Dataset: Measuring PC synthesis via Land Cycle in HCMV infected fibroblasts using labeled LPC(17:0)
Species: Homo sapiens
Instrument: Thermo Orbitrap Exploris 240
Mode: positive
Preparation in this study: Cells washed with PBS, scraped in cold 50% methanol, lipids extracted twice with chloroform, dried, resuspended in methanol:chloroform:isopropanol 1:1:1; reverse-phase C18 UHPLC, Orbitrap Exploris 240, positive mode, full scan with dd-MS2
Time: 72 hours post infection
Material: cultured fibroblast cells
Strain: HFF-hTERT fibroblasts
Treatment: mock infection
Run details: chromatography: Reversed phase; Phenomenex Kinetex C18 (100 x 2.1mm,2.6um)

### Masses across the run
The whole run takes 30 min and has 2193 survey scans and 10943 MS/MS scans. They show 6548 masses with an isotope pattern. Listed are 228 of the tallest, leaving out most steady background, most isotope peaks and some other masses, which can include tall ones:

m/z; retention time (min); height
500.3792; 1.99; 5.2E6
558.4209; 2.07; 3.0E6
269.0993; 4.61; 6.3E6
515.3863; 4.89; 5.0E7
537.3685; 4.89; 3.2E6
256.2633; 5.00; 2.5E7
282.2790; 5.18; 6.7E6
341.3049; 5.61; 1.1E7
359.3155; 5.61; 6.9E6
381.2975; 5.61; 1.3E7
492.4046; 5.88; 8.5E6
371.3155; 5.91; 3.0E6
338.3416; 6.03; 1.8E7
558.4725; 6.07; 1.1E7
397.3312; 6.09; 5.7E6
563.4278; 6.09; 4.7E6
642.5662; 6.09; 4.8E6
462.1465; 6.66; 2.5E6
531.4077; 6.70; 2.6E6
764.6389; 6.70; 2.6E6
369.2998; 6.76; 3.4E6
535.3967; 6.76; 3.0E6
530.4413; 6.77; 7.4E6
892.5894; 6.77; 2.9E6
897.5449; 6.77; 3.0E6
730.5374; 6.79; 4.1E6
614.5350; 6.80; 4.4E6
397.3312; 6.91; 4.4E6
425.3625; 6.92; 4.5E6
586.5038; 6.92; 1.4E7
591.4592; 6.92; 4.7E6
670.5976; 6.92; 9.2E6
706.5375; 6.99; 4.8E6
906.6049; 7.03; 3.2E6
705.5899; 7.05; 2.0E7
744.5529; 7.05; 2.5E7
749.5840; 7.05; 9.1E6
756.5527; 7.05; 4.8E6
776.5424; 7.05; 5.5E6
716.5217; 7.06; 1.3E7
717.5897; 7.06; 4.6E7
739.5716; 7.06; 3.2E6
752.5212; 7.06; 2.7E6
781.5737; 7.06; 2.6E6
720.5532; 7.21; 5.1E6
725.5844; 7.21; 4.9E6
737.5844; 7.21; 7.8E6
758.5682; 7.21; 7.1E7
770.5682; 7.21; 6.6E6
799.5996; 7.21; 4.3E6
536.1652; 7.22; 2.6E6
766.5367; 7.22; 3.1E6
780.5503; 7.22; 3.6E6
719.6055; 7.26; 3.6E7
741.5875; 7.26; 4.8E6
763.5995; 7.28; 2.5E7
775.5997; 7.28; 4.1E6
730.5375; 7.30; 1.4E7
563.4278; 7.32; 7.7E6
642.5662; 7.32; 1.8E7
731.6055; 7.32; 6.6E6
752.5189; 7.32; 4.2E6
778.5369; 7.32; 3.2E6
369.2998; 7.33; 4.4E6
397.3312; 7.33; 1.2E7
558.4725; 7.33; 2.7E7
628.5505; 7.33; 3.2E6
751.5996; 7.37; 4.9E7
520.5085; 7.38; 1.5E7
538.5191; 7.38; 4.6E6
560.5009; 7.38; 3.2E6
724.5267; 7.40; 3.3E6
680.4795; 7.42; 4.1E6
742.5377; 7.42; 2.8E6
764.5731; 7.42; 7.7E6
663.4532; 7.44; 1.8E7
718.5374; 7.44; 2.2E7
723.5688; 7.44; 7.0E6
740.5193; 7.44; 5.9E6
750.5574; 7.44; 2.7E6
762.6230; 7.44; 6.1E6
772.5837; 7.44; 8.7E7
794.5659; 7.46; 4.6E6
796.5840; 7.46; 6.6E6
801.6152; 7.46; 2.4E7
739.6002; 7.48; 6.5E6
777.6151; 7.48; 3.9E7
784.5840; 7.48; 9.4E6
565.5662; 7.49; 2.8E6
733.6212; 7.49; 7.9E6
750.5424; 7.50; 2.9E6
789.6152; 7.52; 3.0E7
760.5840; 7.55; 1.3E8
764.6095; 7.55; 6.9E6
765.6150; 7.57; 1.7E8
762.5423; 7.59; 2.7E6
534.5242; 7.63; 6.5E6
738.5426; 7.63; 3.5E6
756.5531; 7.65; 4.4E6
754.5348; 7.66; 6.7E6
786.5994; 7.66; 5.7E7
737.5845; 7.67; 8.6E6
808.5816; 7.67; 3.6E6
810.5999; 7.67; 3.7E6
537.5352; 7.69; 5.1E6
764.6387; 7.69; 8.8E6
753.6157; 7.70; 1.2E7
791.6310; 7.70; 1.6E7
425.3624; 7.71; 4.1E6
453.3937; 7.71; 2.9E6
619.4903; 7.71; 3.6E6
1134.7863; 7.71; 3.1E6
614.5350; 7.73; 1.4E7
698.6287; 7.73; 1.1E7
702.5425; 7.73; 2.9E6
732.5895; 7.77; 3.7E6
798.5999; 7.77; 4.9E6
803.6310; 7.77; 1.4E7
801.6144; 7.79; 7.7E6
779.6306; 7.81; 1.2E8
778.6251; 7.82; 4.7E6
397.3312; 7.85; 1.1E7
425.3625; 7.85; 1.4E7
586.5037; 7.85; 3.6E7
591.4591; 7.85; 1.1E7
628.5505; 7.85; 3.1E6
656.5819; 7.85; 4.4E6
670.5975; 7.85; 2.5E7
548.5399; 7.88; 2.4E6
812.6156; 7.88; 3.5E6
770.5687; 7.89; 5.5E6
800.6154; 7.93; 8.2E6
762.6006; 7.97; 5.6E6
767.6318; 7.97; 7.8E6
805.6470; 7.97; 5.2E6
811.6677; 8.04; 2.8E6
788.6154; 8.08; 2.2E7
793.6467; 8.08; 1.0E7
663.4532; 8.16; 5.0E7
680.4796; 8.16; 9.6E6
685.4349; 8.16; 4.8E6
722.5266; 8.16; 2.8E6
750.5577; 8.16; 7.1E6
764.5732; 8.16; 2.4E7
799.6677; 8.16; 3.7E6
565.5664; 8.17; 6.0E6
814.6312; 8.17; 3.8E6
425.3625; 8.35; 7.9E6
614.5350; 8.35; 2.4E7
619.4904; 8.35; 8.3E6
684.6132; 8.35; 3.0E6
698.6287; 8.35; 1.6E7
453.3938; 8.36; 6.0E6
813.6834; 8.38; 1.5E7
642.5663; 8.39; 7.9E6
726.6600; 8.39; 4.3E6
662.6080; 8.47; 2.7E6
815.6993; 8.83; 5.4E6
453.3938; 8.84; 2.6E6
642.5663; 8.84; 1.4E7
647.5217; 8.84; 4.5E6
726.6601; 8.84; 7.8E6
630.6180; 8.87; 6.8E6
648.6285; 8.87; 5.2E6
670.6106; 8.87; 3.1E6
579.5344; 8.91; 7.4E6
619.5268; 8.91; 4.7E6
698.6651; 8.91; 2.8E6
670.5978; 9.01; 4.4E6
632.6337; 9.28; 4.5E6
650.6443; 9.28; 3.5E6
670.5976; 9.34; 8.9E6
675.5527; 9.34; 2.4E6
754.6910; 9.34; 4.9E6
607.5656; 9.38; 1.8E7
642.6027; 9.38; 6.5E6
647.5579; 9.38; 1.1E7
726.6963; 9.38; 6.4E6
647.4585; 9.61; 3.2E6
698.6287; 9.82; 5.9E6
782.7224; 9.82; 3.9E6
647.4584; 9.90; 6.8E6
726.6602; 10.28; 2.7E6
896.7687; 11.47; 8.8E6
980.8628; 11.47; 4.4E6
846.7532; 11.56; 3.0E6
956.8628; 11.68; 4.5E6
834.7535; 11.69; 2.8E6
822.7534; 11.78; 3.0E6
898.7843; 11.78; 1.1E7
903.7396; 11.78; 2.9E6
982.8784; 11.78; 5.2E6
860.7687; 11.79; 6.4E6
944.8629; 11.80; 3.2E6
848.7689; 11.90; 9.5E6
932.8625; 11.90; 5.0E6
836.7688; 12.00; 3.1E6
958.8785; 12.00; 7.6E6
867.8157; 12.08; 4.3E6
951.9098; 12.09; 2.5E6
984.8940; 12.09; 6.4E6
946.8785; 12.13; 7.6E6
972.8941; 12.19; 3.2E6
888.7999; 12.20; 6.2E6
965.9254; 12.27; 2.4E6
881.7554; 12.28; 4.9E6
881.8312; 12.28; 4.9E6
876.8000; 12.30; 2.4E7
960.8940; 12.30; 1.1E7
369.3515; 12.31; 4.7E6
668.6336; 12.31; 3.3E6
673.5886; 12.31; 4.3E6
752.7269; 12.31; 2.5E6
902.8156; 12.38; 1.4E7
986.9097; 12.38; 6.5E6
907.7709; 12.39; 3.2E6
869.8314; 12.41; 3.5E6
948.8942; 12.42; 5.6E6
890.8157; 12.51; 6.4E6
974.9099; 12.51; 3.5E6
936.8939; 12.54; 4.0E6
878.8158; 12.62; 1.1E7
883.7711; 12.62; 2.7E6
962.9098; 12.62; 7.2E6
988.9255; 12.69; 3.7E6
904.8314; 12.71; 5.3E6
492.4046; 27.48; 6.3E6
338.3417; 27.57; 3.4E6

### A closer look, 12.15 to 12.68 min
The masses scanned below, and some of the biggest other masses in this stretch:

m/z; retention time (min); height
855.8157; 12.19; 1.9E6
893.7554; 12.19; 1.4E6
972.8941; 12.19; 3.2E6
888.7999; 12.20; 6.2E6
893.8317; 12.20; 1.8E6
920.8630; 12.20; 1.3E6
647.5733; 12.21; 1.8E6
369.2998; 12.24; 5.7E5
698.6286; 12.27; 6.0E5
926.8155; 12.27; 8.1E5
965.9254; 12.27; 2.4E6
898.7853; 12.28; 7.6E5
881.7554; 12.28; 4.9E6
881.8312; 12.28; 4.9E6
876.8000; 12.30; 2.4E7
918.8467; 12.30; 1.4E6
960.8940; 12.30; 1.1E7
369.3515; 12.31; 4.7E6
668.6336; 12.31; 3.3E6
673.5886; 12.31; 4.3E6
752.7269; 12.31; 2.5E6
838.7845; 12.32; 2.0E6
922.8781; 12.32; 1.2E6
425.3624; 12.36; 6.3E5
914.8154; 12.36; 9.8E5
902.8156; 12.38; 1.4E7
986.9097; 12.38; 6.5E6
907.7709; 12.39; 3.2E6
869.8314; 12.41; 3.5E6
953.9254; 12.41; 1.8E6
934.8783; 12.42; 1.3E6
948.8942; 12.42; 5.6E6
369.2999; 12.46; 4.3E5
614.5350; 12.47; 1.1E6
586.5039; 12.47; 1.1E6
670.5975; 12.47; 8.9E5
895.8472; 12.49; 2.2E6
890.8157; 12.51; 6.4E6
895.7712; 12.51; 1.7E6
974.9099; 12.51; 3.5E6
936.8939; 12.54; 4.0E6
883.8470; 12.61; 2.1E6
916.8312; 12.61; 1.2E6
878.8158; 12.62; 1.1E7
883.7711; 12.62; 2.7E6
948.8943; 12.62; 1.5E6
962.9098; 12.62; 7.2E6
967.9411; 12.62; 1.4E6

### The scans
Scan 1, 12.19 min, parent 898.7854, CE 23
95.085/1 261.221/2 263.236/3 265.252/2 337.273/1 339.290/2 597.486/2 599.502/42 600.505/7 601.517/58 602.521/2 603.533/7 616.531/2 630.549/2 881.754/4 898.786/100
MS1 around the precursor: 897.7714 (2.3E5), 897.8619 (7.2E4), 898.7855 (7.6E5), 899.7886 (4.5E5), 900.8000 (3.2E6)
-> Peaks explained: 601.517 C39H69O4+, 599.502 C39H67O4+. triacylglycerol; TG 54:5; C57H100O6; [M+NH4]+.

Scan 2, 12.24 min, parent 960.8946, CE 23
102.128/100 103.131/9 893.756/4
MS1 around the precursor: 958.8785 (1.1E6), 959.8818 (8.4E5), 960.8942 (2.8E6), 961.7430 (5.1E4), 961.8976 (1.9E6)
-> The ion is C61H118NO6+. (p = 0.91) Likely class: Glycerolipids.

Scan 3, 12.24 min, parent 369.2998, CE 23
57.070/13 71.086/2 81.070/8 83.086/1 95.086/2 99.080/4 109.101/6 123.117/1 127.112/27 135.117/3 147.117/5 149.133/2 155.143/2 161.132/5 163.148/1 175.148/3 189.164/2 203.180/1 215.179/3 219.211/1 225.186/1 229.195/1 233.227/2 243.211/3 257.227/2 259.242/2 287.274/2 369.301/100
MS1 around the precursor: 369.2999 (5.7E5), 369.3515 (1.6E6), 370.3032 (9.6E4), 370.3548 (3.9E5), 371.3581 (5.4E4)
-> The ion is C22H41O4+. May be an in-source fragment. (p = 1.00)

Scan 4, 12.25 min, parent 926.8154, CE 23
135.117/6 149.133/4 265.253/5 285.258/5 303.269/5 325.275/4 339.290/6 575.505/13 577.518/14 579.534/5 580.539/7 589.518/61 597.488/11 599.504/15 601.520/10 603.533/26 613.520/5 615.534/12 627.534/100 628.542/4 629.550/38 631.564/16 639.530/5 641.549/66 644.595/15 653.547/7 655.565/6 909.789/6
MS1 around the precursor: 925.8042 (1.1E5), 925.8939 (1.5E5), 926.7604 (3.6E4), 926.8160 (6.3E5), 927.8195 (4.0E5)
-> Level 3: TG 56:5 | C59H104O6 | [M+NH4]+.

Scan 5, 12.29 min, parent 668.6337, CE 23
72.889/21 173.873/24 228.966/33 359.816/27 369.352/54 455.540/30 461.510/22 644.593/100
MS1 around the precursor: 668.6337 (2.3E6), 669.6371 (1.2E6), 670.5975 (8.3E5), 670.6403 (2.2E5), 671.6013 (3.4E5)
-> Lipid: CE 18:1 (C45H78O2, [M+NH4]+). The chain is known only by its carbons and double bonds.

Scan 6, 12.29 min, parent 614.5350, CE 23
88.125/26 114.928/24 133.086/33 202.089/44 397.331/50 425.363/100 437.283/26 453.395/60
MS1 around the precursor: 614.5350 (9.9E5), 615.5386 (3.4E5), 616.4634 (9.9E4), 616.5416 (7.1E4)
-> Best ion formula, uncertain: C36H72NO6+.

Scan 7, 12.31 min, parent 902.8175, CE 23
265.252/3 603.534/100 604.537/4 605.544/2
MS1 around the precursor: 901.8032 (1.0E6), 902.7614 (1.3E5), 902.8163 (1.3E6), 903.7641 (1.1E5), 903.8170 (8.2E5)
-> Level 3: TG 54:3 | C57H104O6 | [M+NH4]+.

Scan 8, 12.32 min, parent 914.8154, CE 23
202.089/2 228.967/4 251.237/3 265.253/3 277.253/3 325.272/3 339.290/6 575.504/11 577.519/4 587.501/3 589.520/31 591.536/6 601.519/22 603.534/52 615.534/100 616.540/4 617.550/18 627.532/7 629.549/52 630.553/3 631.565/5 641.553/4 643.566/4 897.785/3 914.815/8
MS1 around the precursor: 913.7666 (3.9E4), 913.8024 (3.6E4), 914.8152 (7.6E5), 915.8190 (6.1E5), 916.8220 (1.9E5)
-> Lipid: TG 55:4 (C58H104O6, [M+NH4]+).

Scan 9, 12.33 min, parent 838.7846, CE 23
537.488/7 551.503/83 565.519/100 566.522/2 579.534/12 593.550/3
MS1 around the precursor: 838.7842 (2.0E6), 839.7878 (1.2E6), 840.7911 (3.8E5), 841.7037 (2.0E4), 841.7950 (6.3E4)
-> Level 3: TG 49:0 | C52H100O6 | [M+NH4]+.

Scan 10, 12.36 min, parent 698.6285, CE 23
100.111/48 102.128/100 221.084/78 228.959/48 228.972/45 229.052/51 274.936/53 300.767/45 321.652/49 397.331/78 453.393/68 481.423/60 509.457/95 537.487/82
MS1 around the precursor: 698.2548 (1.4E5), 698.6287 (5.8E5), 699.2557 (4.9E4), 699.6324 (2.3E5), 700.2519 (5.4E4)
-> The ion is C42H84NO6+. (p = 0.99) Likely class: Glycerolipids.

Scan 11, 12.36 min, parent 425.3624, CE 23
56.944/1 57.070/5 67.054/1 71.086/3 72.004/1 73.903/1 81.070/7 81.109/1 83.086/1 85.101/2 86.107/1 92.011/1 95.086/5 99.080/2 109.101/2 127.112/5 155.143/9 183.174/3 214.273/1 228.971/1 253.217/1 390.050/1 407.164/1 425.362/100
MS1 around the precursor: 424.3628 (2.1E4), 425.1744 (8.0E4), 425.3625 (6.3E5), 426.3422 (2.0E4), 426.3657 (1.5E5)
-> Peaks explained: 155.143 C10H19O+, 127.112 C8H15O+, 81.070 C6H9+. The ion is C26H49O4+. May be an in-source fragment. (p = 1.00)

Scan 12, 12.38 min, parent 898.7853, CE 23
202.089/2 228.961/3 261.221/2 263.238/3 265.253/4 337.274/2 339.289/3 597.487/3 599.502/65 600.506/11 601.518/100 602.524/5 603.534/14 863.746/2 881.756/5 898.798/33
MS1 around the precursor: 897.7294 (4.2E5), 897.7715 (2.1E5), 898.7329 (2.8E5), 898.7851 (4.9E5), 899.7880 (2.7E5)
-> Fragment formulas: 881.756 C57H101O6+, 603.534 C39H71O4+, 601.518 C39H69O4+, 599.502 C39H67O4+. [M+NH4]+ of TG 54:5, C57H100O6 (rule-based lipid annotation).

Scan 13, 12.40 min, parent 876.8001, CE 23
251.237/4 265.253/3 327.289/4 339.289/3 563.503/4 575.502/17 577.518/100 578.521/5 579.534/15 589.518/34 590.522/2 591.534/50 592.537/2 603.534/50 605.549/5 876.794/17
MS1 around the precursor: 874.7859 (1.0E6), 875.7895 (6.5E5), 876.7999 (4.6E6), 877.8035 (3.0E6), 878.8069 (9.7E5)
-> Assigned product ions: 603.534 C39H71O4+, 577.518 C37H69O4+. triacylglycerol; TG 52:2; C55H102O6; [M+NH4]+. Only the total of carbons and double bonds is known.

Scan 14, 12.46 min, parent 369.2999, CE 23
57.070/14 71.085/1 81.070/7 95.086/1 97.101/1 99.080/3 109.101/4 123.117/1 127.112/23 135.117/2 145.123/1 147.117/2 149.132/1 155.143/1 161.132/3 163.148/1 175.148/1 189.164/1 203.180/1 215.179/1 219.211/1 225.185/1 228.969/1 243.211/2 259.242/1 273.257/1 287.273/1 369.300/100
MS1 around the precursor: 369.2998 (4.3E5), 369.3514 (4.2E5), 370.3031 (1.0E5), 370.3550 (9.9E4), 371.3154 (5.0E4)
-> Fragments: 161.132 C12H17+, 127.112 C8H15O+, 109.101 C8H13+, 99.080 C6H11O+, 81.070 C6H9+, 57.070 C4H9+. The ion is C22H41O4+. (p = 1.00) Likely class: Fatty Acyls.

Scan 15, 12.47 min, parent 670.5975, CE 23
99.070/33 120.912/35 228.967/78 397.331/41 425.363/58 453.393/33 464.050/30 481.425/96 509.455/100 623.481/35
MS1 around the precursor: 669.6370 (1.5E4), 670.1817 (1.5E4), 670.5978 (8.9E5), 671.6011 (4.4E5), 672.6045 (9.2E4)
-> Ion C40H80NO6+, likely [M+NH4]+ of C40H76O6; structure open. (p = 0.96) Likely class: Glycerolipids.

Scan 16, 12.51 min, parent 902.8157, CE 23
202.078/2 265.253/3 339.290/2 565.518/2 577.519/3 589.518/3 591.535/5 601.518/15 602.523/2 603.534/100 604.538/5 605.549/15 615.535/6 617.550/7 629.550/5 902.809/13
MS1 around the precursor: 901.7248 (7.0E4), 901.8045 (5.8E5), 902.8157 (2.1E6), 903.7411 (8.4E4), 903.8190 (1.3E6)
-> [M+NH4]+ of TG 54:3, C57H104O6 (rule-based lipid annotation).

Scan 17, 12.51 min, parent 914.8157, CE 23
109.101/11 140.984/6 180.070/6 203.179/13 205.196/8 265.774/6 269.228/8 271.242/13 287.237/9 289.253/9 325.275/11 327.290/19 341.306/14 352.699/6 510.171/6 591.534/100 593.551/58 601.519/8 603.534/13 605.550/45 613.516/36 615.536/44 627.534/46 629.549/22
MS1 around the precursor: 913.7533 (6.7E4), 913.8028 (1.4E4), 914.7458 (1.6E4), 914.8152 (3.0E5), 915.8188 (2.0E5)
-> [M+NH4]+ of TG 55:4, C58H104O6 (rule-based lipid annotation).

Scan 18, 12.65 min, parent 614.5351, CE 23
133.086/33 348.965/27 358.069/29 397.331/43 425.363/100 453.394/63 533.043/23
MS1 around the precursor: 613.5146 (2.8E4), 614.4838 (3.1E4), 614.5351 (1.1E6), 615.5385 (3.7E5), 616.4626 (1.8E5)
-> Fragments: 453.394 C28H53O4+, 425.363 C26H49O4+. Ion C36H72NO6+, likely [M+NH4]+ of C36H68O6; structure open. (p = 0.95) Likely class: Glycerolipids.

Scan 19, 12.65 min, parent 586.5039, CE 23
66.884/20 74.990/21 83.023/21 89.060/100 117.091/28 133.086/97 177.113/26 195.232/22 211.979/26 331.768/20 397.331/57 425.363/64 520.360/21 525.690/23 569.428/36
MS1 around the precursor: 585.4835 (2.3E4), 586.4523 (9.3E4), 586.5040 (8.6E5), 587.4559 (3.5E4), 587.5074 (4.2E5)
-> Best ion formula, uncertain: C34H68NO6+.

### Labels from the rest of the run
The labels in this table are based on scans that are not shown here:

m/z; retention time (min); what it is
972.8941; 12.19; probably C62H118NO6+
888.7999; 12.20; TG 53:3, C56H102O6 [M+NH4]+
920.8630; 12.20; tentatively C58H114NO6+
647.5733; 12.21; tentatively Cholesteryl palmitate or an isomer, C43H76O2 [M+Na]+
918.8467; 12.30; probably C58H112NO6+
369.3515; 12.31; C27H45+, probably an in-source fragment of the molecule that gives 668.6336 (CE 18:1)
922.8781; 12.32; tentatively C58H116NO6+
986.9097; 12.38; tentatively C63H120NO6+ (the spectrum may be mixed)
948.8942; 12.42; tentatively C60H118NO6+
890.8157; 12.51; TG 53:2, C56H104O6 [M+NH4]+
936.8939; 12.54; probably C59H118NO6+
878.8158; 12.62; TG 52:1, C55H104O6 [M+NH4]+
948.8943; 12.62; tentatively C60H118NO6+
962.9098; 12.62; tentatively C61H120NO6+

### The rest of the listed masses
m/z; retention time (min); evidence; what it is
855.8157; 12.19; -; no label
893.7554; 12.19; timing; probably [M+Na]+ of the molecule that gives 888.7999 (TG 53:3)
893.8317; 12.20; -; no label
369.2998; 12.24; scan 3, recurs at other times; C22H41O4+ (perhaps background, or a peak's tail)
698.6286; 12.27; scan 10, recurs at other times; C42H84NO6+ (perhaps background, or a peak's tail)
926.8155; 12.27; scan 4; TG 56:5, C59H104O6 [M+NH4]+
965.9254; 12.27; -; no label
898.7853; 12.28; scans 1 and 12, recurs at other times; TG 54:5, C57H100O6 [M+NH4]+ (perhaps background, or a peak's tail)
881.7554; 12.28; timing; probably [M+Na]+ of the molecule that gives 876.8000 (TG 52:2)
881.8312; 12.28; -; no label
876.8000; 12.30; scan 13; TG 52:2, C55H102O6 [M+NH4]+
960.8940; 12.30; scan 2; C61H118NO6+
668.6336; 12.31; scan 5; CE 18:1, C45H78O2 [M+NH4]+
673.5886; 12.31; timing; probably [M+Na]+ of the molecule that gives 668.6336 (CE 18:1)
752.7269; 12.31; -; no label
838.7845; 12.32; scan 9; TG 49:0, C52H100O6 [M+NH4]+
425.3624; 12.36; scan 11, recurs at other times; C26H49O4+ (perhaps background, or a peak's tail)
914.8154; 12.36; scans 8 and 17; TG 55:4, C58H104O6 [M+NH4]+
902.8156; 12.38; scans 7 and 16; TG 54:3, C57H104O6 [M+NH4]+
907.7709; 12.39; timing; probably [M+Na]+ of the molecule that gives 902.8156 (TG 54:3)
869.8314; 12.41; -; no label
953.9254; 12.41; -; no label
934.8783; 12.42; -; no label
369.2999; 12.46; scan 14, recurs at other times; C22H41O4+ (perhaps background, or a peak's tail)
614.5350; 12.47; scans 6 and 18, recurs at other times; probably C36H68O6 [M+NH4]+ (perhaps background, or a peak's tail)
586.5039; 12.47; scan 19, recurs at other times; tentatively C34H68NO6+ (perhaps background, or a peak's tail)
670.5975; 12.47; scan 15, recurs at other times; probably C40H76O6 [M+NH4]+ (perhaps background, or a peak's tail)
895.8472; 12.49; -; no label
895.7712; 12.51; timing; probably [M+Na]+ of the molecule that gives 890.8157 (TG 53:2)
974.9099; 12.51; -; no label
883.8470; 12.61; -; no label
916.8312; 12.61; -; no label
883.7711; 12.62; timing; probably [M+Na]+ of the molecule that gives 878.8158 (TG 52:1)
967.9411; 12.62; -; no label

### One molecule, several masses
- At 12.20 min, 2 masses probably come from one molecule, TG 53:3 (C56H102O6): 888.7999 [M+NH4]+ and 893.7554 [M+Na]+.
- At 12.30 min, 2 masses probably come from one molecule, TG 52:2 (C55H102O6): 876.8000 [M+NH4]+ and 881.7554 [M+Na]+.
- At 12.31 min, 3 masses probably come from one molecule, CE 18:1 (C45H78O2): 668.6336 [M+NH4]+, 673.5886 [M+Na]+ and 369.3515 fragment.
- At 12.38 min, 2 masses probably come from one molecule, TG 54:3 (C57H104O6): 902.8156 [M+NH4]+ and 907.7709 [M+Na]+.
- At 12.51 min, 2 masses probably come from one molecule, TG 53:2 (C56H104O6): 890.8157 [M+NH4]+ and 895.7712 [M+Na]+.
- At 12.62 min, 2 masses probably come from one molecule, TG 52:1 (C55H104O6): 878.8158 [M+NH4]+ and 883.7711 [M+Na]+.